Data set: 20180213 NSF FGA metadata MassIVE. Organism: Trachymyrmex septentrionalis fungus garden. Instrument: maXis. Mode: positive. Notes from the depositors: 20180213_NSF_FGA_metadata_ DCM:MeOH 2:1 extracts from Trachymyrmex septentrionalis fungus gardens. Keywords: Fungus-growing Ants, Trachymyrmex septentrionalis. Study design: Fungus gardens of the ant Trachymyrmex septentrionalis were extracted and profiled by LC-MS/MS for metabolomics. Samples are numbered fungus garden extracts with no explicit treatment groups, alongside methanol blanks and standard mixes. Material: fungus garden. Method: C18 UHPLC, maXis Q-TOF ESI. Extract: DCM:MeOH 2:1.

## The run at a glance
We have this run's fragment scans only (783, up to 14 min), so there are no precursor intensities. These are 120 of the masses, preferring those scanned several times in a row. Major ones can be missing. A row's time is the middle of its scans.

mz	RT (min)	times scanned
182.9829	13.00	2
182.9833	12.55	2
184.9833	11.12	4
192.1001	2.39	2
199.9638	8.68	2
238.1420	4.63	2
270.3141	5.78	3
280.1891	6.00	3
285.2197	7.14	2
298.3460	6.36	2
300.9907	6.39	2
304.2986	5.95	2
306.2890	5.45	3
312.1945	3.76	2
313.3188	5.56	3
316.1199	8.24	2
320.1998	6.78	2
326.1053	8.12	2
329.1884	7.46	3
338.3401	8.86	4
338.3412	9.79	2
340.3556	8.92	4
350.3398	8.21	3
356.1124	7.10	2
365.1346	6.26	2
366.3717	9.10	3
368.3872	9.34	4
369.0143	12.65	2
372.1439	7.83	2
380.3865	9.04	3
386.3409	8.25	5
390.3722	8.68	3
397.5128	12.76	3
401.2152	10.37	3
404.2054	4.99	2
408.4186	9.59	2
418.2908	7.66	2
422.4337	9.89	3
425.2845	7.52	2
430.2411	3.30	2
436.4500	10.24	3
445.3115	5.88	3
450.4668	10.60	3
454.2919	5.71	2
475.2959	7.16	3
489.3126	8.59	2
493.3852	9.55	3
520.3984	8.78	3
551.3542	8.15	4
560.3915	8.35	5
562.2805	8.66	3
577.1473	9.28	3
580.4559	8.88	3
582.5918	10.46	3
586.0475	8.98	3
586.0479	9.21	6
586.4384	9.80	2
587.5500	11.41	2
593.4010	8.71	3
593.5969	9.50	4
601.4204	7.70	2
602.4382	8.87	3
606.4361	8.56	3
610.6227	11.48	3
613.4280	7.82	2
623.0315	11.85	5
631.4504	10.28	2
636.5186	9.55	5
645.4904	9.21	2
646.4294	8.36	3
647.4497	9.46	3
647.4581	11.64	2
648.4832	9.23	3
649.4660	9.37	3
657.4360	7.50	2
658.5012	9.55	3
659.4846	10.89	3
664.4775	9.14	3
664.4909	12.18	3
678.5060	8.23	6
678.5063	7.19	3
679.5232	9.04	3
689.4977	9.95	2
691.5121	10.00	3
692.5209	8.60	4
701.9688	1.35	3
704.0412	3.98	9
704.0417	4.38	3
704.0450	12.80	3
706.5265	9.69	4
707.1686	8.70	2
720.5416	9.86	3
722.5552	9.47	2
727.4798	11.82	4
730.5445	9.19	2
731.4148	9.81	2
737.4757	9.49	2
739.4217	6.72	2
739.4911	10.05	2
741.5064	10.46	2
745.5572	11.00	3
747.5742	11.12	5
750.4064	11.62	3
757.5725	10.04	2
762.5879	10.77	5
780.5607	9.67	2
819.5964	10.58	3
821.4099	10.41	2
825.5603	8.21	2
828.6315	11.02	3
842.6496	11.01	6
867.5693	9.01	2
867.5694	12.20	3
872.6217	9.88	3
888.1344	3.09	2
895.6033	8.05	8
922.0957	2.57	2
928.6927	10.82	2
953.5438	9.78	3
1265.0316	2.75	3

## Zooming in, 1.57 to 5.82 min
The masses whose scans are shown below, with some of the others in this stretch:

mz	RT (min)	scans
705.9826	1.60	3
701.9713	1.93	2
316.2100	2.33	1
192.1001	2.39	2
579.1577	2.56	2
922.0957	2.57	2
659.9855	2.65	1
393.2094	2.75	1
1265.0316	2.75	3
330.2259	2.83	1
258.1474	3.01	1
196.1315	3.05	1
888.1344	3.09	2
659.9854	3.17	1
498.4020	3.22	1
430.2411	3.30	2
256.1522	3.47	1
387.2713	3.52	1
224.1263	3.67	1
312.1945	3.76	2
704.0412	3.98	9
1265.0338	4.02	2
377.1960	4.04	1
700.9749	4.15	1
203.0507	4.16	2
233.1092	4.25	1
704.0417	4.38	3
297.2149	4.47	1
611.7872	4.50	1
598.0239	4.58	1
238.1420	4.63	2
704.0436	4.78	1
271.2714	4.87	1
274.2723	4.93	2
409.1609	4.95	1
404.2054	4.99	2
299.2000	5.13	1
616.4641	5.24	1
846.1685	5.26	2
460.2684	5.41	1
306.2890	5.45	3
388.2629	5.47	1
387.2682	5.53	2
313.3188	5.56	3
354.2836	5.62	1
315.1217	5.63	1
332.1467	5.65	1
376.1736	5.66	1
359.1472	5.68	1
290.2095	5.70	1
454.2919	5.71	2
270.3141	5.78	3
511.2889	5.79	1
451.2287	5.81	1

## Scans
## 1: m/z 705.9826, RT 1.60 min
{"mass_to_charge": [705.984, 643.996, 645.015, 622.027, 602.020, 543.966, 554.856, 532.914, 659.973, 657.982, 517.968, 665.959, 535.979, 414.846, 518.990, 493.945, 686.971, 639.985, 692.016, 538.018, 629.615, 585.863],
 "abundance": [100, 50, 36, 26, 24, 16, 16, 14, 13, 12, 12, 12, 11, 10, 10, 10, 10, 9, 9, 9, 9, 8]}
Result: Neutral losses: CH2O2 to 659.973, CH4S to 657.982. Formula: undetermined. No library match.

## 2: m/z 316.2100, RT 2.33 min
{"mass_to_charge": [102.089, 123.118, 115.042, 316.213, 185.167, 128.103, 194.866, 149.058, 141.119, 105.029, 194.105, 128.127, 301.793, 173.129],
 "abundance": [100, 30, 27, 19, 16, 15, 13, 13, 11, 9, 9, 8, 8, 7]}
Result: The ion is C16H30NO5+. This scan alone may not settle the call.

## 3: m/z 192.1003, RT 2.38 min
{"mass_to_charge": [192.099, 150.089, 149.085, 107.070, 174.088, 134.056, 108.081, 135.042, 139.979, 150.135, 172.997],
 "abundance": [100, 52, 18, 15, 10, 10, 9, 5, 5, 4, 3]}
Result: Neutral losses: C2H2O to 150.089. Small ions: 108.081 C7H10N+. Formula: undetermined. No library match.

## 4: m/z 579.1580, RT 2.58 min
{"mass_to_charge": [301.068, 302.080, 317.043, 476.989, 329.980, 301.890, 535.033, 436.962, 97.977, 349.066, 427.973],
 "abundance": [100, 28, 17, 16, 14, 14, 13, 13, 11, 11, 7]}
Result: Tentative formulas, best first: C18H38NaO15P2+, score 0.11. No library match.

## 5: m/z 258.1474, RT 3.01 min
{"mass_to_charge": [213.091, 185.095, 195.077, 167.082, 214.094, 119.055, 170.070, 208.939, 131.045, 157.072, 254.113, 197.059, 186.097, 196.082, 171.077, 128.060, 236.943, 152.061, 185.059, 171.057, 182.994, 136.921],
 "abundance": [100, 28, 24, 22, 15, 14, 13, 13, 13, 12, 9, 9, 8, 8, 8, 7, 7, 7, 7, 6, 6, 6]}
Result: Neutral losses: C2H7N to 213.091. Tentative formulas, best first: C16H20NO2+, score 0.23. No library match.

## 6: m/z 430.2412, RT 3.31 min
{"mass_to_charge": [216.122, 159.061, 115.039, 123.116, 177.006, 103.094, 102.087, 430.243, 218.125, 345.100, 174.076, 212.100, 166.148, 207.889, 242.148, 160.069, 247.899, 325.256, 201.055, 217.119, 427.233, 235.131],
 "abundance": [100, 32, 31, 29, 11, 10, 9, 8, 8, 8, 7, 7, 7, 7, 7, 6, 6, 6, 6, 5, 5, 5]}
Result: Likely COC(=O)CCC(=O)OCCN1C(C)(C)CC(OC(=O)CCC(=O)OC)CC1(C)C (C21H35NO8, [M+H]+). This scan alone may not settle the call.
Assigned peaks:
  115.039 C5H7O3+
  123.116 C9H15+
  174.076 C7H12NO4+
  201.055 C12H9O3+
  216.122 C10H18NO4+
  235.131 C14H19O3+
  430.243 C21H36NO8+ precursor
Structure candidates for C21H35NO8 [M+H]+, most likely first:
  73% COC(=O)CCC(=O)OCCN1C(C)(C)CC(OC(=O)CCC(=O)OC)CC1(C)C
  27% something else

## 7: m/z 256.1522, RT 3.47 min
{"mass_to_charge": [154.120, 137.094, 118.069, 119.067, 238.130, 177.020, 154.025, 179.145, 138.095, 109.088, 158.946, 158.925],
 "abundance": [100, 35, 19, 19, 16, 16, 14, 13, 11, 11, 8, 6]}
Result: Best ion formula, uncertain: C13H22NO4+. This scan alone may not settle the call. Much of the strong signal is not assigned to this ion.

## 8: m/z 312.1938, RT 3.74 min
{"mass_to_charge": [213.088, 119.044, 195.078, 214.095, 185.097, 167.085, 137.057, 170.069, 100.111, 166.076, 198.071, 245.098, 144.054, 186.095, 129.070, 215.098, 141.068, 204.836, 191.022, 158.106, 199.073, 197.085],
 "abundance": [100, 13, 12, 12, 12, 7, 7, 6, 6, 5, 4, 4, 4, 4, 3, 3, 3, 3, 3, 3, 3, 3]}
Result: Best ion formula, uncertain: C20H26NO2+. This scan alone may not settle the call. Much of the strong signal is not assigned to this ion.

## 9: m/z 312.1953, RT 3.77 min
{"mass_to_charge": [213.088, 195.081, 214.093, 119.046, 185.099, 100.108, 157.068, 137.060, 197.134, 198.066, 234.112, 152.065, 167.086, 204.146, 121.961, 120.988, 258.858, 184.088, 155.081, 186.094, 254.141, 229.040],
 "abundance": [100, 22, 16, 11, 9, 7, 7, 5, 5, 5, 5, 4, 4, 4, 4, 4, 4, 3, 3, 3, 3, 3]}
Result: Best ion formula, uncertain: C20H26NO2+. This scan alone may not settle the call. Much of the strong signal is not assigned to this ion.

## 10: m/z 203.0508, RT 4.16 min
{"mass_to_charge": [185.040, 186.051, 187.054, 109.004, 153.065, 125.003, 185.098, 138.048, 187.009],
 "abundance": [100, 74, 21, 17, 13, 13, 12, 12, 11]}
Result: Likely Diphenylsulfoxide, [O-][S+](c1ccccc1)c1ccccc1 (C12H10OS, [M+H]+). This scan alone may not settle the call.
Assigned peaks:
  185.040 C12H9S+ (loss of H2O)
Structure candidates for C12H10OS [M+H]+, most likely first:
  71% Diphenylsulfoxide, [O-][S+](c1ccccc1)c1ccccc1
  29% something else

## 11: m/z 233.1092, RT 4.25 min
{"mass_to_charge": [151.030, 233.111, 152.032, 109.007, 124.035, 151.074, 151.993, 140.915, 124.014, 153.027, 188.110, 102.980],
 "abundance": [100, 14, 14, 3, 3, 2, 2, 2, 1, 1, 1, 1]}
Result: The ion is C13H17N2S+. This scan alone may not settle the call. Much of the strong signal is not assigned to this ion.

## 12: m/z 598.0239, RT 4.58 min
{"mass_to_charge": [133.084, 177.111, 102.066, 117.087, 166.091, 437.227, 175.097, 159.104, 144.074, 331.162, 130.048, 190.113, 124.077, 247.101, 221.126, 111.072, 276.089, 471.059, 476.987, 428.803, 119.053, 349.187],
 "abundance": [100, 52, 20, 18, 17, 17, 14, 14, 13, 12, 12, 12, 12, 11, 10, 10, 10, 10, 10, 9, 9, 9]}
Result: Small ions: 124.077 C7H10NO+. Formula: undetermined. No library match.

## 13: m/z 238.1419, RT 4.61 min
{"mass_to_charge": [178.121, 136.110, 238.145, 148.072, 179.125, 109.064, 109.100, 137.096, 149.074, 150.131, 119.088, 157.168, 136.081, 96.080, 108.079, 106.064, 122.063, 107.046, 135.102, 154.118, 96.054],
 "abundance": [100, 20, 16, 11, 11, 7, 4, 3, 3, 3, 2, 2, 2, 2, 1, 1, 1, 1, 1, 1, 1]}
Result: Best ion formula, uncertain: C13H20NO3+. This scan alone may not settle the call.
Assigned peaks:
  109.064 C7H9O+
  109.100 C8H13+
  178.121 C11H16NO+ (loss of C2H4O2)
  238.145 C13H20NO3+ precursor

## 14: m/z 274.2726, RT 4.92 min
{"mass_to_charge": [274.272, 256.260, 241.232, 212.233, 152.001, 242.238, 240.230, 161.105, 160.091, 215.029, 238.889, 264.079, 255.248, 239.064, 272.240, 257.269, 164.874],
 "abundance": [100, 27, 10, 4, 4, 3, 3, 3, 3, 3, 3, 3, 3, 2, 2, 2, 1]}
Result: Best ion formula, uncertain: C16H36NO2+.

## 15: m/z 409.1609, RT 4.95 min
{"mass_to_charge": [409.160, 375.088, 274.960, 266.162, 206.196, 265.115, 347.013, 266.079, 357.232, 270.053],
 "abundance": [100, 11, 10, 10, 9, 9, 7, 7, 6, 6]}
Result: Best ion formula, uncertain: C22H26NaO6+. This scan alone may not settle the call.

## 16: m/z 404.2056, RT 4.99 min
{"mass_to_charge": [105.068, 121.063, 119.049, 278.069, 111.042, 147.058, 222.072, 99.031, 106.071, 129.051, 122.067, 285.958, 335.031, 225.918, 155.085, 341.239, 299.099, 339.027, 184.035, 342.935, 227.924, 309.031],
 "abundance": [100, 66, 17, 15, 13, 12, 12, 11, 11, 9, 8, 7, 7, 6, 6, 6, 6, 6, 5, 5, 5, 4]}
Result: Best ion formula, uncertain: C22H30NO6+. Much of the strong signal is not assigned to this ion.

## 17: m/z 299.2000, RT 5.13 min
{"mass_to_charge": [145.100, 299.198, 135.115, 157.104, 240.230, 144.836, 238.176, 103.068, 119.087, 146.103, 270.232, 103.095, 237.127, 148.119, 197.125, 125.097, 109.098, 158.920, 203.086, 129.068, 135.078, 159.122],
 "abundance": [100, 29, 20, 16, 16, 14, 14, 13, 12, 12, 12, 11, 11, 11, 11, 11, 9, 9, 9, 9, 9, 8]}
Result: Best ion formula, uncertain: C20H27O2+.

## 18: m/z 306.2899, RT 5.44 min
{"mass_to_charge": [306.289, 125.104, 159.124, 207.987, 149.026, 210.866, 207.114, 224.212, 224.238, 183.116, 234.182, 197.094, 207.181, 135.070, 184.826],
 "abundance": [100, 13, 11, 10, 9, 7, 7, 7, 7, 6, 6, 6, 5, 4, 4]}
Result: Best ion formula, uncertain: C19H36N3+.

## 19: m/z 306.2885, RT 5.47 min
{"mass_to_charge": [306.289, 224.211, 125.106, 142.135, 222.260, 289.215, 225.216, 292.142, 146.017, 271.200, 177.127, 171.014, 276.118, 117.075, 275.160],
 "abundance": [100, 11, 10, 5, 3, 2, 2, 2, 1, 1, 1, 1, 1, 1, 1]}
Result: Likely 1,2,3-tricyclohexylguanidine, C1CCC(N=C(NC2CCCCC2)NC2CCCCC2)CC1 (C19H35N3, [M+H]+).

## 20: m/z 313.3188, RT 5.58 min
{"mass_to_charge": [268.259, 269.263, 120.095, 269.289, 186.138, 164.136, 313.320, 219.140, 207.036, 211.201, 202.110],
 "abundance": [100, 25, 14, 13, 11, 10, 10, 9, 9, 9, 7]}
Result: Best ion formula, uncertain: C19H41N2O+. This scan alone may not settle the call. Much of the strong signal is not assigned to this ion.

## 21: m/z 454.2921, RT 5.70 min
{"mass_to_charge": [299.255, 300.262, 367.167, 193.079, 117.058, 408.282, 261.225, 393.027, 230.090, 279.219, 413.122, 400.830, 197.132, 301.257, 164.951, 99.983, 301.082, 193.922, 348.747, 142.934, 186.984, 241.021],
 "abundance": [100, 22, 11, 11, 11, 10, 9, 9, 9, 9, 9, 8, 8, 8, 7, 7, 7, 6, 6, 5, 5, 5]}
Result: Tentatively the lipid LPE 16:0 (C21H44NO7P, [M+H]+). This scan alone may not settle the call.
Assigned peaks:
  197.132 C15H17+
  299.255 C18H35O3+

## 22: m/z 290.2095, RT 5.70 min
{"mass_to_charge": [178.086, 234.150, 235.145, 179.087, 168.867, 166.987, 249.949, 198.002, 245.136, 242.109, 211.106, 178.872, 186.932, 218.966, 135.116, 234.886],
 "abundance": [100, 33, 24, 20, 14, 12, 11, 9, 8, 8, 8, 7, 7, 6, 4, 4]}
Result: Tentative formulas, best first: C18H28NO2+, score 0.21. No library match.

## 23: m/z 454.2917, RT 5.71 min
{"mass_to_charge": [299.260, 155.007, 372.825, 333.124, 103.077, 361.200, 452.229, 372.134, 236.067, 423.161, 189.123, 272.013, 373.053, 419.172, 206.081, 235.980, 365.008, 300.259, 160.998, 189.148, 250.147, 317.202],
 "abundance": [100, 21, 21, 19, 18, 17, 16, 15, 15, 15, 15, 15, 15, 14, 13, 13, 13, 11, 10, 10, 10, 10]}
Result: Best ion formula, uncertain: C21H45NO7P+.

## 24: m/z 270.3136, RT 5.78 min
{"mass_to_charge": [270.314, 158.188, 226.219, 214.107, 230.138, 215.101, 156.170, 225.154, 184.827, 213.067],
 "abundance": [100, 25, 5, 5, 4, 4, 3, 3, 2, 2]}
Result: The ion is C18H40N+. This scan alone may not settle the call.

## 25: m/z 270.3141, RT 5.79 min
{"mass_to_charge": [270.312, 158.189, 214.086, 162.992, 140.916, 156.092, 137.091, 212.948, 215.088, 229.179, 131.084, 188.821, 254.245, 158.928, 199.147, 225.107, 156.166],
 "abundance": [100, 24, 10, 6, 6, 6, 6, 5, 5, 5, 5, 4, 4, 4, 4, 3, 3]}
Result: Best ion formula, uncertain: C18H40N+.

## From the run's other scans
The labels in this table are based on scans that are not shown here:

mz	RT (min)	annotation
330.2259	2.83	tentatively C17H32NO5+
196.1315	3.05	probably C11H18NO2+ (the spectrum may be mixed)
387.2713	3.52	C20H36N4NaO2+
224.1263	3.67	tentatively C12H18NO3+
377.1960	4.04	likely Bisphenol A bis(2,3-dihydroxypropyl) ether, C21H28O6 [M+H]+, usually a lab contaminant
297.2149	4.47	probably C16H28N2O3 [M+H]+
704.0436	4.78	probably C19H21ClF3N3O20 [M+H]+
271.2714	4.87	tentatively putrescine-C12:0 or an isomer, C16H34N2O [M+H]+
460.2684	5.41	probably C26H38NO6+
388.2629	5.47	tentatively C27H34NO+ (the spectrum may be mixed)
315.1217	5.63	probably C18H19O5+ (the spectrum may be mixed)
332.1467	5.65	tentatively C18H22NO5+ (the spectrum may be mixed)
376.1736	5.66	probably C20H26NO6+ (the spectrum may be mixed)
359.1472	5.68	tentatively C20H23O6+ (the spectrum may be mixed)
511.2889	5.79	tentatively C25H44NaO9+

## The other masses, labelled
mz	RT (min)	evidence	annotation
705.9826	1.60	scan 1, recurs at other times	no label (perhaps background, or a peak's tail)
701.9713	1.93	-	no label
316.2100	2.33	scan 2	probably C16H30NO5+
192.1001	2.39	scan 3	no label
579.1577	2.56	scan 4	no label
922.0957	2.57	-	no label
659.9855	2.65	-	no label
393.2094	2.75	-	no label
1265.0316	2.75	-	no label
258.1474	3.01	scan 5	no label
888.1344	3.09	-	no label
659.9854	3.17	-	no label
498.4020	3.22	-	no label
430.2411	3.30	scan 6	likely COC(=O)CCC(=O)OCCN1C(C)(C)CC(OC(=O)CCC(=O)OC)CC1(C)C, C21H35NO8 [M+H]+, usually a lab contaminant
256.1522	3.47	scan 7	tentatively C13H22NO4+ (the spectrum may be mixed)
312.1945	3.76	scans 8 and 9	tentatively C20H26NO2+ (the spectrum may be mixed)
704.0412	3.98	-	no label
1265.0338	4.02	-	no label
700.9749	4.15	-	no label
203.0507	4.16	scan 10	likely Diphenylsulfoxide, C12H10OS [M+H]+, usually a lab contaminant
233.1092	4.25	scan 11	probably C13H17N2S+ (the spectrum may be mixed)
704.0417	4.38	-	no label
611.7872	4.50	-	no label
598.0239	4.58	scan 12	no label
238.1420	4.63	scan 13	tentatively C13H20NO3+
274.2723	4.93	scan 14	tentatively C16H36NO2+
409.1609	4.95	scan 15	tentatively C22H26NaO6+
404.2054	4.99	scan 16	tentatively C22H30NO6+ (the spectrum may be mixed)
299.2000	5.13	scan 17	tentatively C20H27O2+
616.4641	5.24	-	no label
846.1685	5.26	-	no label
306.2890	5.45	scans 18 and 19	likely 1,2,3-tricyclohexylguanidine, C19H35N3 [M+H]+, usually a lab contaminant
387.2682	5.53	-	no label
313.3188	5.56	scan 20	tentatively C19H41N2O+ (the spectrum may be mixed)
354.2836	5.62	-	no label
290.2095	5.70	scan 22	no label
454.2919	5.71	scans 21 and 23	tentatively LPE 16:0, C21H44NO7P [M+H]+
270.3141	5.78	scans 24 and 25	probably C18H40N+
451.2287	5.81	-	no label